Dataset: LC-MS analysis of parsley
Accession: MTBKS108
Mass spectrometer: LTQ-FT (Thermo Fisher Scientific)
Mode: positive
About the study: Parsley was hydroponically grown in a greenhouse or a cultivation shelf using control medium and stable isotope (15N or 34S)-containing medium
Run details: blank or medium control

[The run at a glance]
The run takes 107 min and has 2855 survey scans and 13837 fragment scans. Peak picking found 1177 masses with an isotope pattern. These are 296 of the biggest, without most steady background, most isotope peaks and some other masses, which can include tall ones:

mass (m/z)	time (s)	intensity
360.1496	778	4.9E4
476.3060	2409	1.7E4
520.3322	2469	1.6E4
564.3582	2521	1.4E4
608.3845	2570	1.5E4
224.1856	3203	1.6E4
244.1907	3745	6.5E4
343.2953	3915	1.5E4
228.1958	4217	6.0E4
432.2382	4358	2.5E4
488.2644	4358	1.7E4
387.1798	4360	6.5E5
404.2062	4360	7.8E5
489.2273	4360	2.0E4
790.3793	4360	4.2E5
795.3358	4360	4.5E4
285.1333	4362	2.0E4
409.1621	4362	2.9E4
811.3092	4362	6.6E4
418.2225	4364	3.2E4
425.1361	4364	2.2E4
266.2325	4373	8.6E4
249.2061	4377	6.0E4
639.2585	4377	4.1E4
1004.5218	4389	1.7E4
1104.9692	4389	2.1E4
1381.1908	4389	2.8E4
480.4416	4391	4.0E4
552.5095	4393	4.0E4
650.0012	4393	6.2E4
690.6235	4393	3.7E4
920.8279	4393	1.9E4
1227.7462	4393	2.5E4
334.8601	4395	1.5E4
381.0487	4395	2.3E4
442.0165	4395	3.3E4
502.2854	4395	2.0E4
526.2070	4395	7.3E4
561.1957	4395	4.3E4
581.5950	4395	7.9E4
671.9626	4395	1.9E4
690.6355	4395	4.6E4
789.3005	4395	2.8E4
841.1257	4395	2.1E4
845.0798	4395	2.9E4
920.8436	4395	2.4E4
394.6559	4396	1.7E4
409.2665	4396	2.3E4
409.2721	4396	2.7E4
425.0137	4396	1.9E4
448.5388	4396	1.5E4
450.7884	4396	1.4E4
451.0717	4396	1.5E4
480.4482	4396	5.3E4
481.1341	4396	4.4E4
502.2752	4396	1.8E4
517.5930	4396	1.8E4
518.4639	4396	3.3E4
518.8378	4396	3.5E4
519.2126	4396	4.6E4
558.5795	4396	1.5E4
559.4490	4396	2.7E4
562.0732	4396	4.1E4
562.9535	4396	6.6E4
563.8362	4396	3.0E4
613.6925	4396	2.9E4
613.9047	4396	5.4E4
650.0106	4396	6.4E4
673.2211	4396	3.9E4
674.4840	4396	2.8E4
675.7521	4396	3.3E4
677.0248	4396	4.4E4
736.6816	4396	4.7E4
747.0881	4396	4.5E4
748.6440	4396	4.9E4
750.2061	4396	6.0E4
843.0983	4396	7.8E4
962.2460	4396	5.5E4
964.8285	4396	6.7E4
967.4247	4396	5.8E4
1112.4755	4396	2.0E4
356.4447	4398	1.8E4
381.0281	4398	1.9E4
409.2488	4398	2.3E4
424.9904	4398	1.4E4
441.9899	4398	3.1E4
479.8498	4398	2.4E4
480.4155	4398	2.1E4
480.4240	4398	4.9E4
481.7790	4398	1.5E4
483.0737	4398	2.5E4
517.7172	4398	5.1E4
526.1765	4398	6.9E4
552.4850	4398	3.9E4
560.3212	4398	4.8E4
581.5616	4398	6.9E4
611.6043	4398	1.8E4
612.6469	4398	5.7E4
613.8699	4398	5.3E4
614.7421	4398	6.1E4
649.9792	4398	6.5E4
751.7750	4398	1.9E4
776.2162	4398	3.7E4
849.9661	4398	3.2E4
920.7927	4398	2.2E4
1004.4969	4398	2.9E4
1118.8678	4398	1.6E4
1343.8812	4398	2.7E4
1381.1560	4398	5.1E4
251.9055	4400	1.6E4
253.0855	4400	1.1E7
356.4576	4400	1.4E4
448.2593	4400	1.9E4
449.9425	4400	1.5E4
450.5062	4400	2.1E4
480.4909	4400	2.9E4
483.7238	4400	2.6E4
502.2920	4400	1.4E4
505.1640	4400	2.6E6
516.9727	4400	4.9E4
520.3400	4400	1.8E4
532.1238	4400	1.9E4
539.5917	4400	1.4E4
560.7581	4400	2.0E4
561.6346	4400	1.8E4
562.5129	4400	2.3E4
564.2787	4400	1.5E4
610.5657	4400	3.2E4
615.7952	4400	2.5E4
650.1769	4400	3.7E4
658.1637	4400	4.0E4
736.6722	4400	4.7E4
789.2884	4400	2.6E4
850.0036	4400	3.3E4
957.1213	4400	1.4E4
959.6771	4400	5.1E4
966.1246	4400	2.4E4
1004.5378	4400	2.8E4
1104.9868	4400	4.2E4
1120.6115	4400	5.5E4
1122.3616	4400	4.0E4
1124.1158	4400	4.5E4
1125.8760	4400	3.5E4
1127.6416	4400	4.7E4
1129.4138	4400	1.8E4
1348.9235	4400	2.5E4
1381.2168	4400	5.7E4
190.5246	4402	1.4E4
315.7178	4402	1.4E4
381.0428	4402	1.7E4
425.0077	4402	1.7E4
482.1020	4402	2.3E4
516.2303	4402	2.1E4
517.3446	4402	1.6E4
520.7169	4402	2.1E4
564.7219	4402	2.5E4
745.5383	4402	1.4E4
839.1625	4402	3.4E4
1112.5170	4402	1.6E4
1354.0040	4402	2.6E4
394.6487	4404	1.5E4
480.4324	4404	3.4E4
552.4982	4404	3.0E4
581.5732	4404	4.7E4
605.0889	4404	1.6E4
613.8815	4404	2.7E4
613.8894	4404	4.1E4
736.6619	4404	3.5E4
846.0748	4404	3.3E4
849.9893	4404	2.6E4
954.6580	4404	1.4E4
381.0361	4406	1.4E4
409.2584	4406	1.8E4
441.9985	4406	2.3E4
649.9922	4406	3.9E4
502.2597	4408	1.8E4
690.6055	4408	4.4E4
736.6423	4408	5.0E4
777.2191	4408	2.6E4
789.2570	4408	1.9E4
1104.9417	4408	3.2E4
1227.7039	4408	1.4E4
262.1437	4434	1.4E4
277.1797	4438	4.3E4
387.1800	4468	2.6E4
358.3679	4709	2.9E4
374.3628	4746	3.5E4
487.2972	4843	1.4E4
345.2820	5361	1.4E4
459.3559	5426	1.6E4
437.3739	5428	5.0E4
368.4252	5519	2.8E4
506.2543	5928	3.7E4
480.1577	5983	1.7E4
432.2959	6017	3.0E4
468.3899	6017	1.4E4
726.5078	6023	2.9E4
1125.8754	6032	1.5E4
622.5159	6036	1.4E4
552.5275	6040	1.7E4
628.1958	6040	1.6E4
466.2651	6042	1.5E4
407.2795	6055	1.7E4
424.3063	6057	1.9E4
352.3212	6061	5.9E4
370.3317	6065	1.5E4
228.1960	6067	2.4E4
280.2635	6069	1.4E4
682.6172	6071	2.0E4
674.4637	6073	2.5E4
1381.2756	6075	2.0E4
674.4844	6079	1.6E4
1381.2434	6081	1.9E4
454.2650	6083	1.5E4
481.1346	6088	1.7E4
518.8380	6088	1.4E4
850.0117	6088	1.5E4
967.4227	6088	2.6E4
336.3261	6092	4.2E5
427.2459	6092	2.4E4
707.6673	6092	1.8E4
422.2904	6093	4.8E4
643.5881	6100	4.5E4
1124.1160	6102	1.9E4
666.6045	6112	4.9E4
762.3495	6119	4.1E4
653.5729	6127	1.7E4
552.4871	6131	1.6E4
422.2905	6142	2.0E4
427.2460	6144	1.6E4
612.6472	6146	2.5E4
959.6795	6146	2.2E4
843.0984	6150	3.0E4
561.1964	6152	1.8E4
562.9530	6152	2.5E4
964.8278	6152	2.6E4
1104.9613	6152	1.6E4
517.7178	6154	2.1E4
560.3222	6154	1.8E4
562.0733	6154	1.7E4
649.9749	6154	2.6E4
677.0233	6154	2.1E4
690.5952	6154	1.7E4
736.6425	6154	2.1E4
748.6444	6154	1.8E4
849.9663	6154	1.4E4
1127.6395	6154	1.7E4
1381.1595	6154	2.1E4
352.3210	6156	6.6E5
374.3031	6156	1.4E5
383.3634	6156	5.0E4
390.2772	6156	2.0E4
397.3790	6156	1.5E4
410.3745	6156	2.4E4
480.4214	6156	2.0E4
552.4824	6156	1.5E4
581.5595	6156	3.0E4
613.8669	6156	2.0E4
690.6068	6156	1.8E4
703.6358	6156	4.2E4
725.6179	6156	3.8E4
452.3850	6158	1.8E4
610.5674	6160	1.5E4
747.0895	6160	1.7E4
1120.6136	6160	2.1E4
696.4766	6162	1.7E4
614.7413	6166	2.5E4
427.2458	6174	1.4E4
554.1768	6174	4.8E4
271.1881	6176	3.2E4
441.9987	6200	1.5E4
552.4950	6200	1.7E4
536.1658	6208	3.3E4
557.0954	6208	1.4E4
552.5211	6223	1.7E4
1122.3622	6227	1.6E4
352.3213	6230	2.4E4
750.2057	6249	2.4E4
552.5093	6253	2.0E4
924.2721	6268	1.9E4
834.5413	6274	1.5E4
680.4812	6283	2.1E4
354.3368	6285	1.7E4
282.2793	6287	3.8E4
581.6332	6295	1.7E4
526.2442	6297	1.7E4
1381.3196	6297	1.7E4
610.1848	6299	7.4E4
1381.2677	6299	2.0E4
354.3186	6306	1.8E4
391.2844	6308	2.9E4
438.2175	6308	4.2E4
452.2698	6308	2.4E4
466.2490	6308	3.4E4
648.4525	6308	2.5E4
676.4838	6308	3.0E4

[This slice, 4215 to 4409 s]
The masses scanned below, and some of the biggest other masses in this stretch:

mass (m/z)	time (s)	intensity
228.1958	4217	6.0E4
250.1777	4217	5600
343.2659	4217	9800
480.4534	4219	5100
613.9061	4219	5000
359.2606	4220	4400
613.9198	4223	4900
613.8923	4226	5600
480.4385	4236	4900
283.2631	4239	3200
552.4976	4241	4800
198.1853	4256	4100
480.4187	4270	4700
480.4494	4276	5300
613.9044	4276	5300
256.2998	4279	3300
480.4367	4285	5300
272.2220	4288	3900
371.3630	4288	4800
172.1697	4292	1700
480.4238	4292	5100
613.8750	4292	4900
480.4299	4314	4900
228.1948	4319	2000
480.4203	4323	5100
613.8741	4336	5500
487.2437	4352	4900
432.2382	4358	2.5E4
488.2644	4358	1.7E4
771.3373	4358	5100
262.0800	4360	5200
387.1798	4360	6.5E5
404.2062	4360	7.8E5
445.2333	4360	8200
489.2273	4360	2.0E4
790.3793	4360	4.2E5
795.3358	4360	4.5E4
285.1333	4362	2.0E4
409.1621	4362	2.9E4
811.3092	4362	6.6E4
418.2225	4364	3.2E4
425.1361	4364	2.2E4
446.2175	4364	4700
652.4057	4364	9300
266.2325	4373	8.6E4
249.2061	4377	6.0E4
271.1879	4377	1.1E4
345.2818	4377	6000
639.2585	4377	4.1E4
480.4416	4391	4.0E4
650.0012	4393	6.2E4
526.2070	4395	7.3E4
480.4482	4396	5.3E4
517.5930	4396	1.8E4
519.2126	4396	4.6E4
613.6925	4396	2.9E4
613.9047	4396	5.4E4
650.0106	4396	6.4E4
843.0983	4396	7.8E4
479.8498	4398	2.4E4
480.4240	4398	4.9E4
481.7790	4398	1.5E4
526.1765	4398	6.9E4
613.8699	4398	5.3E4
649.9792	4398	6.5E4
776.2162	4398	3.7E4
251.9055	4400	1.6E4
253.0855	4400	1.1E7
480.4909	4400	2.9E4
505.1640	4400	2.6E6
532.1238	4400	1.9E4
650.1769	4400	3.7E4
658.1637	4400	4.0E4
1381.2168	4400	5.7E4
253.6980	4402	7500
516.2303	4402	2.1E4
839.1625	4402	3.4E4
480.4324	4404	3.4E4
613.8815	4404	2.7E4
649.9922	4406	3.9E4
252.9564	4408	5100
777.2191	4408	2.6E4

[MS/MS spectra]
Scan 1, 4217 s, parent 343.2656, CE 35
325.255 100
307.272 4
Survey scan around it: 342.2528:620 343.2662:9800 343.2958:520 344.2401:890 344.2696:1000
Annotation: Neutral losses: H2O to 325.255. Tentative formulas, best first: C20H39O2S+, score 0.35. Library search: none.

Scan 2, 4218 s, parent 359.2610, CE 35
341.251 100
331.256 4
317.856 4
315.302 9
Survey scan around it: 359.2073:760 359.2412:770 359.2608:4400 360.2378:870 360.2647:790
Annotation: Neutral losses: H2O to 341.251. Tentative formulas, best first: C20H39O3S+, score 0.14. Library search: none.

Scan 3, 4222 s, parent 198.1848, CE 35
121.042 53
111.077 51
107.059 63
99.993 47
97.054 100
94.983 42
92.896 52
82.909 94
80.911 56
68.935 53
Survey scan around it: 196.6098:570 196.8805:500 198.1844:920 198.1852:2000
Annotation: Best ion formula, uncertain: C12H24NO+. Some main peaks are unassigned, so the spectrum may be mixed.

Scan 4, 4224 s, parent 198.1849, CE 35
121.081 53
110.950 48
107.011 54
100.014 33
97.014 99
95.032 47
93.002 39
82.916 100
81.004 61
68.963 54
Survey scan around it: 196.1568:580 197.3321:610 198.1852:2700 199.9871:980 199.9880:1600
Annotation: Best ion formula, uncertain: C12H24NO+. Some main peaks are unassigned, so the spectrum may be mixed.

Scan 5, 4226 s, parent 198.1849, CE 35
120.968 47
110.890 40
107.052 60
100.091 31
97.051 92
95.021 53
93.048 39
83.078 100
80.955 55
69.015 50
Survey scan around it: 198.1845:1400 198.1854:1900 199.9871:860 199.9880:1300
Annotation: Best ion formula, uncertain: C12H24NO+. Some main peaks are unassigned, so the spectrum may be mixed.

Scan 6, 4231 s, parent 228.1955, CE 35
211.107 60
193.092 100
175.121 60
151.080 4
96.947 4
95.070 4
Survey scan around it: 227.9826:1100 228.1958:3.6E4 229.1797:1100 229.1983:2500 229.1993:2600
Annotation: Best ion formula, uncertain: C13H26NO2+. Some main peaks are unassigned, so the spectrum may be mixed.

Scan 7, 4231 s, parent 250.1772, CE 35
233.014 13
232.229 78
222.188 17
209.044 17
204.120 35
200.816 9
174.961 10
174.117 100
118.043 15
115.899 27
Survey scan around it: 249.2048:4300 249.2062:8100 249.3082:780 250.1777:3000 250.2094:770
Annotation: Best ion formula, uncertain: C13H25NNaO2+. This ion alone may not settle the call. Some main peaks are unassigned, so the spectrum may be mixed.

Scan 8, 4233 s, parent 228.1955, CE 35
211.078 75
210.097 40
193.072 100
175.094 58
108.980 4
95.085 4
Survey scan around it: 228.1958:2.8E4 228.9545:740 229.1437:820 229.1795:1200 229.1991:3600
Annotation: Best ion formula, uncertain: C13H26NO2+. Some main peaks are unassigned, so the spectrum may be mixed.

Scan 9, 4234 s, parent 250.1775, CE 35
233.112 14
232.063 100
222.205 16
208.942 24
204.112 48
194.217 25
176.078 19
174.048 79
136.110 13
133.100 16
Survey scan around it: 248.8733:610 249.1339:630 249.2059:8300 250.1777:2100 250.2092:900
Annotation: Best ion formula, uncertain: C13H25NNaO2+. This ion alone may not settle the call. Some main peaks are unassigned, so the spectrum may be mixed.

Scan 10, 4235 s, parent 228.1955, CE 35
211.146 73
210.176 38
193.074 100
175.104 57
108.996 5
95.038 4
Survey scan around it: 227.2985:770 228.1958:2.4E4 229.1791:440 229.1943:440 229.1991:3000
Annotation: Best ion formula, uncertain: C13H26NO2+. Some main peaks are unassigned, so the spectrum may be mixed.

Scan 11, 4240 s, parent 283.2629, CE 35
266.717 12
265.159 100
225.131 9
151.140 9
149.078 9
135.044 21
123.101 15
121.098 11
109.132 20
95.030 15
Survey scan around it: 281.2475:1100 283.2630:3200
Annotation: Best ion formula, uncertain: C18H35O2+. Some main peaks are unassigned, so the spectrum may be mixed.

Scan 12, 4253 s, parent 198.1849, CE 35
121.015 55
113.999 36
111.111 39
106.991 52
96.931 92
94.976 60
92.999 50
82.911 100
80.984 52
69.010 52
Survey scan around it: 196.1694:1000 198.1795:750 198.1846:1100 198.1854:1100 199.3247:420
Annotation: Best ion formula, uncertain: C12H24NO+. Some main peaks are unassigned, so the spectrum may be mixed. The spectrum may be mixed.

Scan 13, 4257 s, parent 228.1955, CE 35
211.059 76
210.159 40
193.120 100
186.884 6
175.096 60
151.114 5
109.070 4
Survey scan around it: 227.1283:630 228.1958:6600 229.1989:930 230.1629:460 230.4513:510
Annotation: Best ion formula, uncertain: C13H26NO2+. A better scan would help confirm this. Some main peaks are unassigned, so the spectrum may be mixed.

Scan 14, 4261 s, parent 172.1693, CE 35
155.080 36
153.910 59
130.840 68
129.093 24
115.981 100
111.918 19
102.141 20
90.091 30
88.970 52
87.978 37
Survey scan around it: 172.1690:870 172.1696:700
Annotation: Best ion formula, uncertain: C10H22NO+. A better scan would help confirm this. Some main peaks are unassigned, so the spectrum may be mixed.

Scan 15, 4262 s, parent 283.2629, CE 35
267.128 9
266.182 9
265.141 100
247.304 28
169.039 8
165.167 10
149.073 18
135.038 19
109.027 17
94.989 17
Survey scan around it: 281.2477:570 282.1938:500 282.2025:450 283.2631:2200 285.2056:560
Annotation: Best ion formula, uncertain: C18H35O2+. Some main peaks are unassigned, so the spectrum may be mixed.

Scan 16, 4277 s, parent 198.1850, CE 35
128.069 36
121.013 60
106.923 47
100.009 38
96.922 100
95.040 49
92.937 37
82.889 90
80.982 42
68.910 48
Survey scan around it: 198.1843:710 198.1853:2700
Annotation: Best ion formula, uncertain: C12H24NO+. Some main peaks are unassigned, so the spectrum may be mixed.

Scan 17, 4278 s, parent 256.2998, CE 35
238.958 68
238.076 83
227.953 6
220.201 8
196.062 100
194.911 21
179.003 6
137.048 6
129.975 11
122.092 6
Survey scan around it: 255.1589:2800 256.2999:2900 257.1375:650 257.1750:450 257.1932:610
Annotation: Best ion formula, uncertain: C17H38N+. Some main peaks are unassigned, so the spectrum may be mixed.

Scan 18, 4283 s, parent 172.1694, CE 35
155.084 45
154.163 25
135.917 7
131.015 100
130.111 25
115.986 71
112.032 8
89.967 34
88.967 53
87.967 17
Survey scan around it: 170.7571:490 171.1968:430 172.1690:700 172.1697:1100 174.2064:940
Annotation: Best ion formula, uncertain: C10H22NO+. Some main peaks are unassigned, so the spectrum may be mixed.

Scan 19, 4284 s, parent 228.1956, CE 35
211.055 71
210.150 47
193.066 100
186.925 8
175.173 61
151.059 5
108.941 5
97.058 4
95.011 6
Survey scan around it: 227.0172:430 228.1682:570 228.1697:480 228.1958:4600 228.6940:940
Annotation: Best ion formula, uncertain: C13H26NO2+. Some main peaks are unassigned, so the spectrum may be mixed.

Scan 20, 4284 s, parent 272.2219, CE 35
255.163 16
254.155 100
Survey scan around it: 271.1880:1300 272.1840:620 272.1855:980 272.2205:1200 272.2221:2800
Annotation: Best ion formula, uncertain: C15H30NO3+. Some main peaks are unassigned, so the spectrum may be mixed. The spectrum may be mixed.

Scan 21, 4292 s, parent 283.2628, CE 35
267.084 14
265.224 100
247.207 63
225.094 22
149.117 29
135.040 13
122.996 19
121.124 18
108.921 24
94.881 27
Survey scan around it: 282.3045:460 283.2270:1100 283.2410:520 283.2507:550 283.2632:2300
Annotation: Best ion formula, uncertain: C18H35O2+. Some main peaks are unassigned, so the spectrum may be mixed. The spectrum may be mixed.

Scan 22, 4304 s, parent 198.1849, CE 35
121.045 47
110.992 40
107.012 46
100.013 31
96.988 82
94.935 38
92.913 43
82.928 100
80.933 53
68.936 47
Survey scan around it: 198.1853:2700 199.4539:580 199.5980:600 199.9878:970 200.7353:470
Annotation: Best ion formula, uncertain: C12H24NO+. Some main peaks are unassigned, so the spectrum may be mixed.

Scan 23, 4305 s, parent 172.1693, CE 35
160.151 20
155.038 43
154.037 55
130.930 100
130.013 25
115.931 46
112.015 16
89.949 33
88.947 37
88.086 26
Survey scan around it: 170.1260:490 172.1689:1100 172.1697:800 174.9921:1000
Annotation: Best ion formula, uncertain: C10H22NO+. A better scan would help confirm this. Some main peaks are unassigned, so the spectrum may be mixed.

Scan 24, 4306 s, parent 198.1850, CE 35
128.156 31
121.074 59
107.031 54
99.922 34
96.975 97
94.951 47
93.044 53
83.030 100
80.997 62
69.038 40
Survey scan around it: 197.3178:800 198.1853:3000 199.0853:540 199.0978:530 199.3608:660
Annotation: Best ion formula, uncertain: C12H24NO+. Some main peaks are unassigned, so the spectrum may be mixed.

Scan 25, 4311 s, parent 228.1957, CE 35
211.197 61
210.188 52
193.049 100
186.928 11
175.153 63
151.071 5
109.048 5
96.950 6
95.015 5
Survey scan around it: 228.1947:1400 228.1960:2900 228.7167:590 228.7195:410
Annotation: Best ion formula, uncertain: C13H26NO2+. Some main peaks are unassigned, so the spectrum may be mixed.

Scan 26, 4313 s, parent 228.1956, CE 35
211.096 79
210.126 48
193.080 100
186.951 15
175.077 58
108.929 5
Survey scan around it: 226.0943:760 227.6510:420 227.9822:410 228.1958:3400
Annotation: Best ion formula, uncertain: C13H26NO2+. A better scan would help confirm this. Some main peaks are unassigned, so the spectrum may be mixed.

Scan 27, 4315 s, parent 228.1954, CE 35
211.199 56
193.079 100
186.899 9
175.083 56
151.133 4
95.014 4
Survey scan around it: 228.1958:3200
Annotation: Best ion formula, uncertain: C13H26NO2+. Some main peaks are unassigned, so the spectrum may be mixed.

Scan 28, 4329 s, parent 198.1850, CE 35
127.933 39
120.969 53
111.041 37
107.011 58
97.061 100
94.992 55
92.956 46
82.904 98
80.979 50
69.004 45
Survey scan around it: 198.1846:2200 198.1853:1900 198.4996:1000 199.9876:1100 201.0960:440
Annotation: Best ion formula, uncertain: C12H24NO+. Some main peaks are unassigned, so the spectrum may be mixed. The spectrum may be mixed.

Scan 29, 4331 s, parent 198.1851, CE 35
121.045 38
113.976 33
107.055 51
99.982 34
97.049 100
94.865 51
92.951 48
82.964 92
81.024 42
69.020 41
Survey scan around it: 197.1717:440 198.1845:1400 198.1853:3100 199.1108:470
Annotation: Best ion formula, uncertain: C12H24NO+. Some main peaks are unassigned, so the spectrum may be mixed.

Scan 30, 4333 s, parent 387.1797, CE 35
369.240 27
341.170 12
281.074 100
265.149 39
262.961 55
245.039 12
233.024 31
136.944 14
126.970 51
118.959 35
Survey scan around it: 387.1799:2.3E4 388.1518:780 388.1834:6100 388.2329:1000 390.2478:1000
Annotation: Best ion formula, uncertain: C22H27O6+. Some main peaks are unassigned, so the spectrum may be mixed.

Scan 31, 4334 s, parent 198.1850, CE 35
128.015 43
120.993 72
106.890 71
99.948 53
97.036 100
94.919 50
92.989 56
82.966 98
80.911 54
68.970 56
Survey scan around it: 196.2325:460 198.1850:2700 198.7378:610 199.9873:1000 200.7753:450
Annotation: Best ion formula, uncertain: C12H24NO+. Some main peaks are unassigned, so the spectrum may be mixed.

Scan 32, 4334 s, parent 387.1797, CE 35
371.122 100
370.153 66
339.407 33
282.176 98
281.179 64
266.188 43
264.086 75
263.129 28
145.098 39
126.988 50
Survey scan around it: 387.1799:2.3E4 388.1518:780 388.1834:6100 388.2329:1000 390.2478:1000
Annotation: Neutral losses: NH3 to 370.153. No formula scored well. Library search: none.

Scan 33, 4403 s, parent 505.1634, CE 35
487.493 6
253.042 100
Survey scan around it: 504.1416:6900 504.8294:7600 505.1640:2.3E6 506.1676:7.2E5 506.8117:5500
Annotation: Tentative formulas, best first: C24H29N2O8S+, score 0.27. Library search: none.

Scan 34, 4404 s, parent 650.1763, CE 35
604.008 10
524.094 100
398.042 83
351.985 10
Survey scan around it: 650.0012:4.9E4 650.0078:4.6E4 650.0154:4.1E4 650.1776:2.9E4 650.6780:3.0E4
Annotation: Reads as multiply charged ion. This ion alone may not settle the call. Confidence 0.90. The spectrum may be mixed.

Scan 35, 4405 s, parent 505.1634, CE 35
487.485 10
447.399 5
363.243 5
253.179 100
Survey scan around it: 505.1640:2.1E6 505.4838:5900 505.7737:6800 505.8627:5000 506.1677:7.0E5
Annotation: Tentative formulas, best first: C24H29N2O8S+, score 0.10. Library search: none.

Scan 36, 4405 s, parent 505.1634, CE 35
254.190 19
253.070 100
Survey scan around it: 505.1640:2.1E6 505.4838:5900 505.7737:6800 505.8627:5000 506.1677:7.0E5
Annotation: Tentative formulas, best first: C24H29N2O8S+, score 0.30. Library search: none.

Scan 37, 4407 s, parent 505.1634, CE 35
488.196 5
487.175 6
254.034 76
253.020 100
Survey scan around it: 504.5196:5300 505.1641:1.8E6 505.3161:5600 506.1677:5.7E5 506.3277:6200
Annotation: Tentative formulas, best first: C24H29N2O8S+, score 0.25; C25H30O9P+, score 0.12. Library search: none.

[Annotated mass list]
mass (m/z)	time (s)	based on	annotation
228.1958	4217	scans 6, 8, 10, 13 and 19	tentatively C13H26NO2+ (the spectrum may be mixed)
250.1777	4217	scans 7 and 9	tentatively C13H25NNaO2+ (the spectrum may be mixed)
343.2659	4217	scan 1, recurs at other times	no label (perhaps background, or a peak's tail)
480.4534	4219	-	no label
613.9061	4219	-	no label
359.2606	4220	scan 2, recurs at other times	no label (perhaps background, or a peak's tail)
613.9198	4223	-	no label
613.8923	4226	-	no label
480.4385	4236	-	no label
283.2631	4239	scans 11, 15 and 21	tentatively C18H35O2+ (the spectrum may be mixed)
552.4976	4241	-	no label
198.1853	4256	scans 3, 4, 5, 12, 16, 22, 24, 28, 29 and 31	tentatively C12H24NO+ (the spectrum may be mixed)
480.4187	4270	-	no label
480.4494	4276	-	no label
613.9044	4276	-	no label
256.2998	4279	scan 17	tentatively C17H38N+ (the spectrum may be mixed)
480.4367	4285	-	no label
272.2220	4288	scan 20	tentatively C15H30NO3+ (the spectrum may be mixed)
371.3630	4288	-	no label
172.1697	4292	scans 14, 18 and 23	tentatively C10H22NO+ (the spectrum may be mixed)
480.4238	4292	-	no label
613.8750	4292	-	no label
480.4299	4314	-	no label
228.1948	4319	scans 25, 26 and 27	tentatively C13H26NO2+ (the spectrum may be mixed)
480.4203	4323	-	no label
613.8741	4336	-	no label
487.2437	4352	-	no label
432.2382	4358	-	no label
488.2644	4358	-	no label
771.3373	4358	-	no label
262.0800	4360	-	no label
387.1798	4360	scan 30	tentatively C22H27O6+ (the spectrum may be mixed), which with 409.1621, 404.2062, 425.1361, 795.3358, 790.3793 and 811.3092 fits [M+H]+ of C22H26O6
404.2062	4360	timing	probably [M+NH4]+ of the molecule that gives 387.1798 (tentatively C22H26O6)
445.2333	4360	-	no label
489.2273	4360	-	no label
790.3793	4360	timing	probably [2M+NH4]+ of the molecule that gives 387.1798 (tentatively C22H26O6)
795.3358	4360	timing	probably [2M+Na]+ of the molecule that gives 387.1798 (tentatively C22H26O6)
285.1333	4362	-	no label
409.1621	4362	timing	probably [M+Na]+ of the molecule that gives 387.1798 (tentatively C22H26O6)
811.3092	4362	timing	probably [2M+K]+ of the molecule that gives 387.1798 (tentatively C22H26O6)
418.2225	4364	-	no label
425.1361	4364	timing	probably [M+K]+ of the molecule that gives 387.1798 (tentatively C22H26O6)
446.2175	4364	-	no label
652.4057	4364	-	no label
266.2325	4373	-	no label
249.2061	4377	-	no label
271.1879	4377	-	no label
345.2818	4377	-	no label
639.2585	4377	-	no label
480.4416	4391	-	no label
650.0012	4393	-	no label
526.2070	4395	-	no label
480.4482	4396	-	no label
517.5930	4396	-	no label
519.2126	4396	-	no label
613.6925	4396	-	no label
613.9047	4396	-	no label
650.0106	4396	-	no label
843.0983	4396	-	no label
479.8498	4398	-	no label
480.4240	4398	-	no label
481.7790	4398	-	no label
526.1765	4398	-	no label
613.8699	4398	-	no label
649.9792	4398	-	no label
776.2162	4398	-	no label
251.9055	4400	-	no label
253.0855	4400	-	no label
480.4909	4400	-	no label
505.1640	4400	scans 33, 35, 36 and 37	no label
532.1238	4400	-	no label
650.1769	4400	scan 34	probably a multiply charged ion
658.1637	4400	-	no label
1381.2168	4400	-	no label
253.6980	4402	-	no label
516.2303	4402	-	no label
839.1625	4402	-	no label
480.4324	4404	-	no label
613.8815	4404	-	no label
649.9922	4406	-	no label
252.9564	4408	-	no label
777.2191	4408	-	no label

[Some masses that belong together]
- At 4360 s, 7 masses probably come from one molecule, C22H26O6: 387.1798 [M+H]+, 409.1621 [M+Na]+, 404.2062 [M+NH4]+, 425.1361 [M+K]+, 795.3358 [2M+Na]+, 790.3793 [2M+NH4]+ and 811.3092 [2M+K]+.